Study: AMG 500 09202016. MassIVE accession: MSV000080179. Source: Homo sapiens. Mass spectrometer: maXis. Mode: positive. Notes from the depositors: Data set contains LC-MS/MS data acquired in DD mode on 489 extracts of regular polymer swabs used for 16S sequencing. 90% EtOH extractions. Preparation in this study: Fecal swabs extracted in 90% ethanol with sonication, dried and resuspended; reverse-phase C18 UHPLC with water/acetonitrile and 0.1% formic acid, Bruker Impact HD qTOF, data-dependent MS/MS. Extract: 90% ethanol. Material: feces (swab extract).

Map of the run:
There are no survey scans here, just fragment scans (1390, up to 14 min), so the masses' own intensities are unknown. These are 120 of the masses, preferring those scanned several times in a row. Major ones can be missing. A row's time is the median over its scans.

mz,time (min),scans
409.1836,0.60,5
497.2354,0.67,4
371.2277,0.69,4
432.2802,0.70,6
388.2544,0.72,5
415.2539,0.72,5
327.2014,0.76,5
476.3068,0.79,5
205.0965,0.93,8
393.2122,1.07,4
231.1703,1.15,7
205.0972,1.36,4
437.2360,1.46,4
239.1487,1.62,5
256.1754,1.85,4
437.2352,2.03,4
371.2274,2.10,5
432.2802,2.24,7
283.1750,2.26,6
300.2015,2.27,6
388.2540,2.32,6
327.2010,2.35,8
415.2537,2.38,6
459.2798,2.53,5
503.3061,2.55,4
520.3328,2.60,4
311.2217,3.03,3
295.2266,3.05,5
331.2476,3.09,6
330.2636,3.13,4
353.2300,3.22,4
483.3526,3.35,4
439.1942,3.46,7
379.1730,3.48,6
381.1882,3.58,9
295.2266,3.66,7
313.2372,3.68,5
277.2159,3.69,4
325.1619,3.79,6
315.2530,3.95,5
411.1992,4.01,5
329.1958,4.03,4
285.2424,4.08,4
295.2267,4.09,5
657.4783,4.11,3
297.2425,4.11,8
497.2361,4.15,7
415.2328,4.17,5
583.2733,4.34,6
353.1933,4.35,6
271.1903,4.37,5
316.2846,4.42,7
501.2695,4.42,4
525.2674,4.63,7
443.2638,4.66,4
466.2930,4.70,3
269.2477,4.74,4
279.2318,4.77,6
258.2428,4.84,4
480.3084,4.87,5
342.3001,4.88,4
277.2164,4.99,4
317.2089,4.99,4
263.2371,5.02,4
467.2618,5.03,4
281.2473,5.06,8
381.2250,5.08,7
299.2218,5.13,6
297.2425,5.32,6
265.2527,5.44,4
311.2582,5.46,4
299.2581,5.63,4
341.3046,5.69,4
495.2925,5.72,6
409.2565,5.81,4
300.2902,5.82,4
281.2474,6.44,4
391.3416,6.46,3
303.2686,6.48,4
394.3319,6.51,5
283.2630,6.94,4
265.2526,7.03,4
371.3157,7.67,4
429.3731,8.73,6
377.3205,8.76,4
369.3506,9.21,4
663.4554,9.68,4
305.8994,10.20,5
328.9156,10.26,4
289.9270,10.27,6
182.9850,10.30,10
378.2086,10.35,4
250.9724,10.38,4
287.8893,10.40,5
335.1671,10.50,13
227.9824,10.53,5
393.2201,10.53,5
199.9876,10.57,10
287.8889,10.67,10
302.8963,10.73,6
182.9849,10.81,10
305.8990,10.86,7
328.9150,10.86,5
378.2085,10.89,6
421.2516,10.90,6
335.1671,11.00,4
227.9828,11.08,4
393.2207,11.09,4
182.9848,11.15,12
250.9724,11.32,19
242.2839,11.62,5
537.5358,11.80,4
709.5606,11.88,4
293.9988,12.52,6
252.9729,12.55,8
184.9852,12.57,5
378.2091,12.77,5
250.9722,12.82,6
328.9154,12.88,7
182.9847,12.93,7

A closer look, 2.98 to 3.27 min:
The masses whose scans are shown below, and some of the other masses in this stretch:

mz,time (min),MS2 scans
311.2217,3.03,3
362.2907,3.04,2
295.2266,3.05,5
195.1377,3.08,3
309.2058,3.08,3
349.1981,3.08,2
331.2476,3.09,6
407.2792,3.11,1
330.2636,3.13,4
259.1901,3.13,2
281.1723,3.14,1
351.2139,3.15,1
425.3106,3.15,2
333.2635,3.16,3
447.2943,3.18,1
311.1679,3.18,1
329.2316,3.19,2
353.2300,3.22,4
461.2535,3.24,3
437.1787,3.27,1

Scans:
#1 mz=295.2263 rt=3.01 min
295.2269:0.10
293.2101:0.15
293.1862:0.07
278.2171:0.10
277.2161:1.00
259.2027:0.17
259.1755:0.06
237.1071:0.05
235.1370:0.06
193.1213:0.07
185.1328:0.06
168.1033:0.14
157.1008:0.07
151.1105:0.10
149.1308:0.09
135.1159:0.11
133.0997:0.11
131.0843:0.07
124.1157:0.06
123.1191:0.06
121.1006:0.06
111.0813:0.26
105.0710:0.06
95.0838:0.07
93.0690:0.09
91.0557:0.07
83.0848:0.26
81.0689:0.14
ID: The ion is C18H31O3+.
Annotated peaks: m/z 81.0689 C6H9+ | m/z 83.0848 C6H11+ | m/z 93.0690 C7H9+ | m/z 121.1006 C9H13+ | m/z 131.0843 C10H11+ | m/z 133.0997 C10H13+ | m/z 135.1159 C10H15+ | m/z 149.1308 C11H17+ | m/z 151.1105 C10H15O+ | m/z 157.1008 C12H13+ | m/z 193.1213 C12H17O2+ | m/z 277.2161 C18H29O2+ | m/z 295.2269 precursor

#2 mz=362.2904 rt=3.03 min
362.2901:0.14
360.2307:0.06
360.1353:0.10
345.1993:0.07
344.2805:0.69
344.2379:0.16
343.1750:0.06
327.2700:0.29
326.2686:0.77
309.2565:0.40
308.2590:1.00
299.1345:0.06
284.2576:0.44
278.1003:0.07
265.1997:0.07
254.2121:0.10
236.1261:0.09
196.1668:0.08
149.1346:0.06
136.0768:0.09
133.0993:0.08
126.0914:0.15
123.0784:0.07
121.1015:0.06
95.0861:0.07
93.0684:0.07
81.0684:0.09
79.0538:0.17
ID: Best ion formula, uncertain: C19H40NO5+.

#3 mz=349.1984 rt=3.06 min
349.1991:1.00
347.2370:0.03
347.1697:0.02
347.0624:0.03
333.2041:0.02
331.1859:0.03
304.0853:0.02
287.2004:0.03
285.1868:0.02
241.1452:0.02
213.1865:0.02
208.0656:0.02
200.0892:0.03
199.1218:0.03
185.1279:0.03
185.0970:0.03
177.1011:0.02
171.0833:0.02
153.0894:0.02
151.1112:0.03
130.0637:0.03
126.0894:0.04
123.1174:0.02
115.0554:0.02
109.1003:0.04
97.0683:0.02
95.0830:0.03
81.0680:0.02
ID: The ion is C18H30NaO5+. This ion alone may not settle the call.

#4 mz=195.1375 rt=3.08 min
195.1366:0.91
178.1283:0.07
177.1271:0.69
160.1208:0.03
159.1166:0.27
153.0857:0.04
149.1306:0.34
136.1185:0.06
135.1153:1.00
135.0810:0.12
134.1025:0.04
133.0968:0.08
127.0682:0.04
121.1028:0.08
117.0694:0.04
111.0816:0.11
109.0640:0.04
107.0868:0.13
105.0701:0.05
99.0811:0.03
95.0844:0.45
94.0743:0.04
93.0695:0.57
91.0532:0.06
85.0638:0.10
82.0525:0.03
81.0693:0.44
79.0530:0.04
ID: The ion is C12H19O2+.
Annotated peaks: m/z 81.0693 C6H9+ | m/z 85.0638 C5H9O+ | m/z 91.0532 C7H7+ | m/z 93.0695 C7H9+ | m/z 95.0844 C7H11+ | m/z 105.0701 C8H9+ | m/z 109.0640 C7H9O+ | m/z 135.1153 C10H15+ | m/z 159.1166 C12H15+ | m/z 177.1271 C12H17O+ | m/z 195.1366 precursor

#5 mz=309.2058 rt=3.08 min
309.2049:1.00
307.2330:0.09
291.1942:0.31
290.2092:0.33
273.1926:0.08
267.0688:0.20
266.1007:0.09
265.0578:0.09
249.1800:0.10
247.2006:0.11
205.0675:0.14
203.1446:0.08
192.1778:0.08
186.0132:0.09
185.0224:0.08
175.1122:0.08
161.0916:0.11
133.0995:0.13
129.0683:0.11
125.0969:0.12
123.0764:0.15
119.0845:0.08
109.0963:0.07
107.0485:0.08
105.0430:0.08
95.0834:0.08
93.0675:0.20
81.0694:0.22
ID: Best ion formula, uncertain: C18H29O4+.

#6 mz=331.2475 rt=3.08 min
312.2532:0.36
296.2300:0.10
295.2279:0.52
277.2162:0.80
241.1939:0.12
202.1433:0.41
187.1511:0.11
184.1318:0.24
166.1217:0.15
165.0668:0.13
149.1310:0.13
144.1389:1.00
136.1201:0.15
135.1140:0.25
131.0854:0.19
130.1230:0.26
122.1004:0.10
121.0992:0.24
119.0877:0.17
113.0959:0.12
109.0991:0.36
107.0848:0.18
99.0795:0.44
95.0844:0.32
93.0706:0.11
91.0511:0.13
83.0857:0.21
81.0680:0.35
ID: Best ion formula, uncertain: C18H35O5+. Some main peaks are unassigned, so the spectrum may be mixed.

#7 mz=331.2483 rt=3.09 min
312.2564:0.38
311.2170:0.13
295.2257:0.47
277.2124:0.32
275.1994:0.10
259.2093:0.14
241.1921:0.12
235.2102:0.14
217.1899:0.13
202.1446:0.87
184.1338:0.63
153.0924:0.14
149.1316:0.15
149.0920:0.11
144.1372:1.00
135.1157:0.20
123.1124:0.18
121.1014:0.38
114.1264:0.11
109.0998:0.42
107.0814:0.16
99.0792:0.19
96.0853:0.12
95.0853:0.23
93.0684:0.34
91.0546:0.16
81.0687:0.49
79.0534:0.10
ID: Best ion formula, uncertain: C18H35O5+. Some main peaks are unassigned, so the spectrum may be mixed.

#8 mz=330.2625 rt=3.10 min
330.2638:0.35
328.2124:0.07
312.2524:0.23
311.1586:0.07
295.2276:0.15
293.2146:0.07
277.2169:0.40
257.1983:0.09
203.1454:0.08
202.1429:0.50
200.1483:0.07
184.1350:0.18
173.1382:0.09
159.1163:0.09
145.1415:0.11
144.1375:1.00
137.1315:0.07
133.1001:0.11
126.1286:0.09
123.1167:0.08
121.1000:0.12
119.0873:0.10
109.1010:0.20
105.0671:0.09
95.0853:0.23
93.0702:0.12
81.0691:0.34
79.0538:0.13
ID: The ion is C18H36NO4+. This scan alone may not settle the call.
Annotated peaks: m/z 79.0538 C6H7+ | m/z 81.0691 C6H9+ | m/z 93.0702 C7H9+ | m/z 95.0853 C7H11+ | m/z 109.1010 C8H13+ | m/z 121.1000 C9H13+ | m/z 123.1167 C9H15+ | m/z 133.1001 C10H13+ | m/z 137.1315 C10H17+ | m/z 144.1375 C8H18NO+ | m/z 159.1163 C12H15+ | m/z 202.1429 C10H20NO3+ | m/z 312.2524 C18H34NO3+ | m/z 330.2638 precursor

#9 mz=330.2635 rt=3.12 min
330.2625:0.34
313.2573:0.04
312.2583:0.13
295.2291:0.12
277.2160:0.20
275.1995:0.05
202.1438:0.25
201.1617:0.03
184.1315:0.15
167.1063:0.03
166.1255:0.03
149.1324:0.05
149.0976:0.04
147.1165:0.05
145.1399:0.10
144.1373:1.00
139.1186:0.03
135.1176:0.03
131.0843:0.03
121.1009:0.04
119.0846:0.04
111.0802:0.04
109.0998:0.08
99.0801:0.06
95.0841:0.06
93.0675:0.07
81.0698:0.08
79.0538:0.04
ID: The ion is C18H36NO4+.
Annotated peaks: m/z 79.0538 C6H7+ | m/z 81.0698 C6H9+ | m/z 99.0801 C6H11O+ | m/z 109.0998 C8H13+ | m/z 111.0802 C7H11O+ | m/z 144.1373 C8H18NO+ | m/z 147.1165 C11H15+ | m/z 149.1324 C11H17+ | m/z 184.1315 C10H18NO2+ | m/z 202.1438 C10H20NO3+ | m/z 277.2160 C18H29O2+ | m/z 330.2625 precursor

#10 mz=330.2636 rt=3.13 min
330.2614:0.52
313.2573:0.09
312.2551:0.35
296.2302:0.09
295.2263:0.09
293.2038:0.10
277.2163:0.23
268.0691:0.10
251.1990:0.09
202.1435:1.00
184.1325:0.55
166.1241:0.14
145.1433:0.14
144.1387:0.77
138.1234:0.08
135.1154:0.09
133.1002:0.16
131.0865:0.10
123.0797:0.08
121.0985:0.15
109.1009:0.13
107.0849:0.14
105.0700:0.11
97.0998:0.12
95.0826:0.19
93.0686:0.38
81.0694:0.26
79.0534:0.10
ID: The ion is C18H36NO4+. This scan alone may not settle the call.
Annotated peaks: m/z 79.0534 C6H7+ | m/z 81.0694 C6H9+ | m/z 93.0686 C7H9+ | m/z 97.0998 C7H13+ | m/z 105.0700 C8H9+ | m/z 107.0849 C8H11+ | m/z 109.1009 C8H13+ | m/z 123.0797 C8H11O+ | m/z 133.1002 C10H13+ | m/z 135.1154 C10H15+ | m/z 184.1325 C10H18NO2+ | m/z 202.1435 C10H20NO3+ | m/z 251.1990 C16H27O2+ | m/z 295.2263 C18H31O3+ | m/z 330.2614 precursor

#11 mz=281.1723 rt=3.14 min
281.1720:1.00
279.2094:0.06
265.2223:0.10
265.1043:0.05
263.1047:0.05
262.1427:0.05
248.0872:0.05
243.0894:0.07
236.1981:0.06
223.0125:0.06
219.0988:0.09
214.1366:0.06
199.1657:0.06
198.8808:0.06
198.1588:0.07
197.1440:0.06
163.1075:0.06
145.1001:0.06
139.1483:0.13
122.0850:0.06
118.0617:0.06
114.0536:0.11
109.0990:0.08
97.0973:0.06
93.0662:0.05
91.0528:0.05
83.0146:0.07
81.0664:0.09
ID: Best ion formula, uncertain: C14H26NaO4+.

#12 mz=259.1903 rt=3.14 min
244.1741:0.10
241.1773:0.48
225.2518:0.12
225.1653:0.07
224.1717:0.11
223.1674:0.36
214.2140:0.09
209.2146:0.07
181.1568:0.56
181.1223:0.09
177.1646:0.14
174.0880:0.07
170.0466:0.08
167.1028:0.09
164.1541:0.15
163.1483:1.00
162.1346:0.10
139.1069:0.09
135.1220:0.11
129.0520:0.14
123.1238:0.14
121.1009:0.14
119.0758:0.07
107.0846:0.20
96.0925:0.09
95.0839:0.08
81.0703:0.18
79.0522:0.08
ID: Likely formula C14H26O4 ([M+H]+, ion C14H27O4+).

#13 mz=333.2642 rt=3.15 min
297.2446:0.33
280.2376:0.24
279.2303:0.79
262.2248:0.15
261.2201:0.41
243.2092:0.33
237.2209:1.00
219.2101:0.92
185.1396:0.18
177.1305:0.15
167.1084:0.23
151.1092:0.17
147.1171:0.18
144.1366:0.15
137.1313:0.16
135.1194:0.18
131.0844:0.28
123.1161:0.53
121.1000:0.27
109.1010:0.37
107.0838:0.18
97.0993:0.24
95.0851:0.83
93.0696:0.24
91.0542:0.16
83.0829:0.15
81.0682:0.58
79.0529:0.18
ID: Best ion formula, uncertain: C18H37O5+.
Annotated peaks: m/z 79.0529 C6H7+ | m/z 91.0542 C7H7+ | m/z 93.0696 C7H9+ | m/z 95.0851 C7H11+ | m/z 109.1010 C8H13+ | m/z 121.1000 C9H13+ | m/z 123.1161 C9H15+ | m/z 131.0844 C10H11+ | m/z 137.1313 C10H17+ | m/z 147.1171 C11H15+ | m/z 219.2101 C16H27+ | m/z 237.2209 C16H29O+ | m/z 243.2092 C18H27+ | m/z 261.2201 C18H29O+ | m/z 279.2303 C18H31O2+

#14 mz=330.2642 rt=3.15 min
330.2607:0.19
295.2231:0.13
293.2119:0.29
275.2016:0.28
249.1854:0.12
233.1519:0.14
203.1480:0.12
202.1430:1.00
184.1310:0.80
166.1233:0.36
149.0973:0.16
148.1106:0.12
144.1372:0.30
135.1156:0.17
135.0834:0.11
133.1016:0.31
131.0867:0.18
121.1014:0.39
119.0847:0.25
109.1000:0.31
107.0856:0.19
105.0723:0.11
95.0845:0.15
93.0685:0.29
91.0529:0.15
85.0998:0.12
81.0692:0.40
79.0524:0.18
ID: The ion is C18H36NO4+.
Annotated peaks: m/z 81.0692 C6H9+ | m/z 91.0529 C7H7+ | m/z 93.0685 C7H9+ | m/z 95.0845 C7H11+ | m/z 107.0856 C8H11+ | m/z 109.1000 C8H13+ | m/z 119.0847 C9H11+ | m/z 121.1014 C9H13+ | m/z 135.1156 C10H15+ | m/z 144.1372 C8H18NO+ | m/z 148.1106 C10H14N+ | m/z 202.1430 C10H20NO3+ | m/z 330.2607 precursor

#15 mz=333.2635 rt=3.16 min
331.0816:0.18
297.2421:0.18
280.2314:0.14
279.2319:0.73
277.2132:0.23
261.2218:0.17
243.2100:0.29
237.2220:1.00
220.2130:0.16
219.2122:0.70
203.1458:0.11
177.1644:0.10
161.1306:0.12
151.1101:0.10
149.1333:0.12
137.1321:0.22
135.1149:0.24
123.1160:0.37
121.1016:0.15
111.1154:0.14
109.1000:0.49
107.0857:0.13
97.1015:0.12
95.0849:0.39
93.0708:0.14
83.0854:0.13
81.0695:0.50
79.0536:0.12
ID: Best ion formula, uncertain: C18H37O5+.

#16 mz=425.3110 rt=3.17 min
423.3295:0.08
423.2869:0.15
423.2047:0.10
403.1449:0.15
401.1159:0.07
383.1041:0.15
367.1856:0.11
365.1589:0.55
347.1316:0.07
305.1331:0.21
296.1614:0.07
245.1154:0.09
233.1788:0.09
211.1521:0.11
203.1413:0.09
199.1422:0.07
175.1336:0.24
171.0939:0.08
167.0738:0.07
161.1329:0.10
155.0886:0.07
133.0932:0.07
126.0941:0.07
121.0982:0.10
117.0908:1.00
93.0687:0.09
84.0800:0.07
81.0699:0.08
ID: [M+H]+ of C21H44O8, probably PPG (7), CC(O)COC(C)COC(C)COC(C)COC(C)COC(C)COC(C)CO.

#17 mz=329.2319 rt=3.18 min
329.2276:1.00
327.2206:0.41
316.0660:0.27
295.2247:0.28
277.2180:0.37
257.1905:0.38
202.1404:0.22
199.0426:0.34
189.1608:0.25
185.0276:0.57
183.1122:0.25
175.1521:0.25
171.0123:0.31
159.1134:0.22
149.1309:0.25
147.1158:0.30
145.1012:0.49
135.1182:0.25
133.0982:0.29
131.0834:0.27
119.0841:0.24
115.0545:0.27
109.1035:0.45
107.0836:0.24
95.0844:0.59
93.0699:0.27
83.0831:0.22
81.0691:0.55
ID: Fragments with one fitting formula: 93.0699 C7H9+, 81.0691 C6H9+.

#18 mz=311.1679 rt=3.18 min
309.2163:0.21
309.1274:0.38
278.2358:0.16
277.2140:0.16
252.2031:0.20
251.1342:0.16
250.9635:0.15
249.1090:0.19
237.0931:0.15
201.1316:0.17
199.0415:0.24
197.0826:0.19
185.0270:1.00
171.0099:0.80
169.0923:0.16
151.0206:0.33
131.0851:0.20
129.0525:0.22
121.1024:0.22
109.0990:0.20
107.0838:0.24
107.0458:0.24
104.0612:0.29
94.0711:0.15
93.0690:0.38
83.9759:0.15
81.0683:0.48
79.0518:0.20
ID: Fragments with one fitting formula: 131.0851 C10H11+, 93.0690 C7H9+.

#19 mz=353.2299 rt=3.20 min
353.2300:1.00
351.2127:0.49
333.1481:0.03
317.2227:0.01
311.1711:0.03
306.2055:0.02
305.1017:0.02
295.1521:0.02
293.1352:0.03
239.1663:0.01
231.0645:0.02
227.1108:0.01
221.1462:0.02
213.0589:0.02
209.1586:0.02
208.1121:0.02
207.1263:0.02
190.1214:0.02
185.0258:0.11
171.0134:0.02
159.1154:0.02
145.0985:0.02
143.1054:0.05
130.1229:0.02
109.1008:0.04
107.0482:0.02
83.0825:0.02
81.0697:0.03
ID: The ion is C18H34NaO5+. This ion alone may not settle the call.

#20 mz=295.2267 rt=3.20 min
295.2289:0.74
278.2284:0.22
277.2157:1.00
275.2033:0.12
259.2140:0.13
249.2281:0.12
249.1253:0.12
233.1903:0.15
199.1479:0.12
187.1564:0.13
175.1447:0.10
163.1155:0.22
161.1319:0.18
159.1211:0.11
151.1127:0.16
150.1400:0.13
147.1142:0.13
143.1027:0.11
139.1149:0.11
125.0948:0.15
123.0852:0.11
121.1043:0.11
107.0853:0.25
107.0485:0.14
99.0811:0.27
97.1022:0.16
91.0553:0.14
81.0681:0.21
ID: Neutral losses: H2O to 277.2157. Formula candidates: C18H31O3+, score 0.83. Top candidate: [M+H]+ of C18H30O3. Assuming C18H31O3+: peaks explained: 277.2157 C18H29O2+, 199.1479 C15H19+, 161.1319 C12H17+, 125.0948 C8H13O+, 107.0853 C8H11+, 107.0485 C7H7O+. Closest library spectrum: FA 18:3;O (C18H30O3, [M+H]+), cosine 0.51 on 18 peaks; too weak to name it.

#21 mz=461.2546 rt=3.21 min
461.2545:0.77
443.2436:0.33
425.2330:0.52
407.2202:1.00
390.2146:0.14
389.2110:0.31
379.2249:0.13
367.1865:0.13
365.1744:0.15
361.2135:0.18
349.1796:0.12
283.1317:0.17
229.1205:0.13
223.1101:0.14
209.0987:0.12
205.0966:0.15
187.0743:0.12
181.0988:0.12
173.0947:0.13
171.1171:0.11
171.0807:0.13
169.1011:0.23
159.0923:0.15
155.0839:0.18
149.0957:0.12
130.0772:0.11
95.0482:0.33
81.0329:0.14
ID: Neutral losses: H2O to 443.2436, 2 H2O to 425.2330, 3 H2O to 407.2202. Formula candidates: C27H33N4O3+, score 0.69. Top candidate: [M+H]+ of C27H32N4O3. Assuming C27H33N4O3+: fragments: 443.2436 C27H31N4O2+, 425.2330 C27H29N4O+, 407.2202 C27H27N4+, 379.2249 C25H31O3+, 365.1744 C24H21N4+, 349.1796 C23H25O3+, 283.1317 C18H19O3+, 229.1205 C15H17O2+, 223.1101 C16H15O+, 205.0966 C11H13N2O2+, 187.0743 C12H11O2+, 173.0947 C12H13O+, 171.1171 C13H15+, 169.1011 C13H13+, 155.0839 C12H11+, 149.0957 C10H13O+, 95.0482 C6H7O+, 81.0329 C5H5O+.

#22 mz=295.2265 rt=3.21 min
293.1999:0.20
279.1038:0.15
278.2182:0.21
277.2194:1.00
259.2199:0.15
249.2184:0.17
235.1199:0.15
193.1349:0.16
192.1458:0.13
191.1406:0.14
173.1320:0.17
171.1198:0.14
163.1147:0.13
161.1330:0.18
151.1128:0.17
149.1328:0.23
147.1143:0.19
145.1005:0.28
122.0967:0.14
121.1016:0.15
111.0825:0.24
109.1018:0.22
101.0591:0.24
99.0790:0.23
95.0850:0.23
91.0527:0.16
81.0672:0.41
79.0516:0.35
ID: The ion is C18H31O3+. Some main peaks are unassigned, so the spectrum may be mixed.

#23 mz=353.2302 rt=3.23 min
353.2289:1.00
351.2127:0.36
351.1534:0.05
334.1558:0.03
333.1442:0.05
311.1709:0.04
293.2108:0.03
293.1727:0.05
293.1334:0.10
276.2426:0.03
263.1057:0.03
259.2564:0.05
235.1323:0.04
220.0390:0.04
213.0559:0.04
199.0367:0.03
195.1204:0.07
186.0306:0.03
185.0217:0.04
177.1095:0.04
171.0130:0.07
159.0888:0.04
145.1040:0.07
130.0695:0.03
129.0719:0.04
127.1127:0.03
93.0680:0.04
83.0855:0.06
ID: Best ion formula, uncertain: C20H33O5+. This scan alone may not settle the call.

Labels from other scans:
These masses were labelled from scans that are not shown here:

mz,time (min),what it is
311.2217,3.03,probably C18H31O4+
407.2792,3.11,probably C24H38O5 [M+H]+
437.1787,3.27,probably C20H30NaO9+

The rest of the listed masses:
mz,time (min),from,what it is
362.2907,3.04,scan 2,tentatively C19H40NO5+
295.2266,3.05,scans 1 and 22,C18H31O3+
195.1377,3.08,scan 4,C12H19O2+
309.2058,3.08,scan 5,tentatively C18H29O4+
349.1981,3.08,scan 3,probably C18H30NaO5+
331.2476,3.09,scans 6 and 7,tentatively C18H35O5+ (the spectrum may be mixed)
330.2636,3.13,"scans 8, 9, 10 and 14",probably C18H36NO4+
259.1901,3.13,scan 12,probably C14H26O4 [M+H]+
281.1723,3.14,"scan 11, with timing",probably [M+Na]+ of the molecule that gives 259.1901 (C14H26O4)
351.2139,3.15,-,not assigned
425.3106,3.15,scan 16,"likely PPG (7), C21H44O8 [M+H]+, usually a lab contaminant"
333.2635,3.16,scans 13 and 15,tentatively C18H37O5+
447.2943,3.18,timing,"probably [M+Na]+ of the molecule that gives 425.3106 (likely PPG (7)), usually a lab contaminant"
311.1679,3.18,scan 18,not assigned
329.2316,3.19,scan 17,not assigned
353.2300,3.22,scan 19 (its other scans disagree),probably C18H34NaO5+
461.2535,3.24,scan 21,not assigned

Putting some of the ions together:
- At 3.13 min, 2 masses probably come from one molecule, C14H26O4: 259.1901 [M+H]+ and 281.1723 [M+Na]+.
- At 3.15 min, 2 masses probably come from one molecule, likely PPG (7) (C21H44O8), usually a lab contaminant: 425.3106 [M+H]+ and 447.2943 [M+Na]+.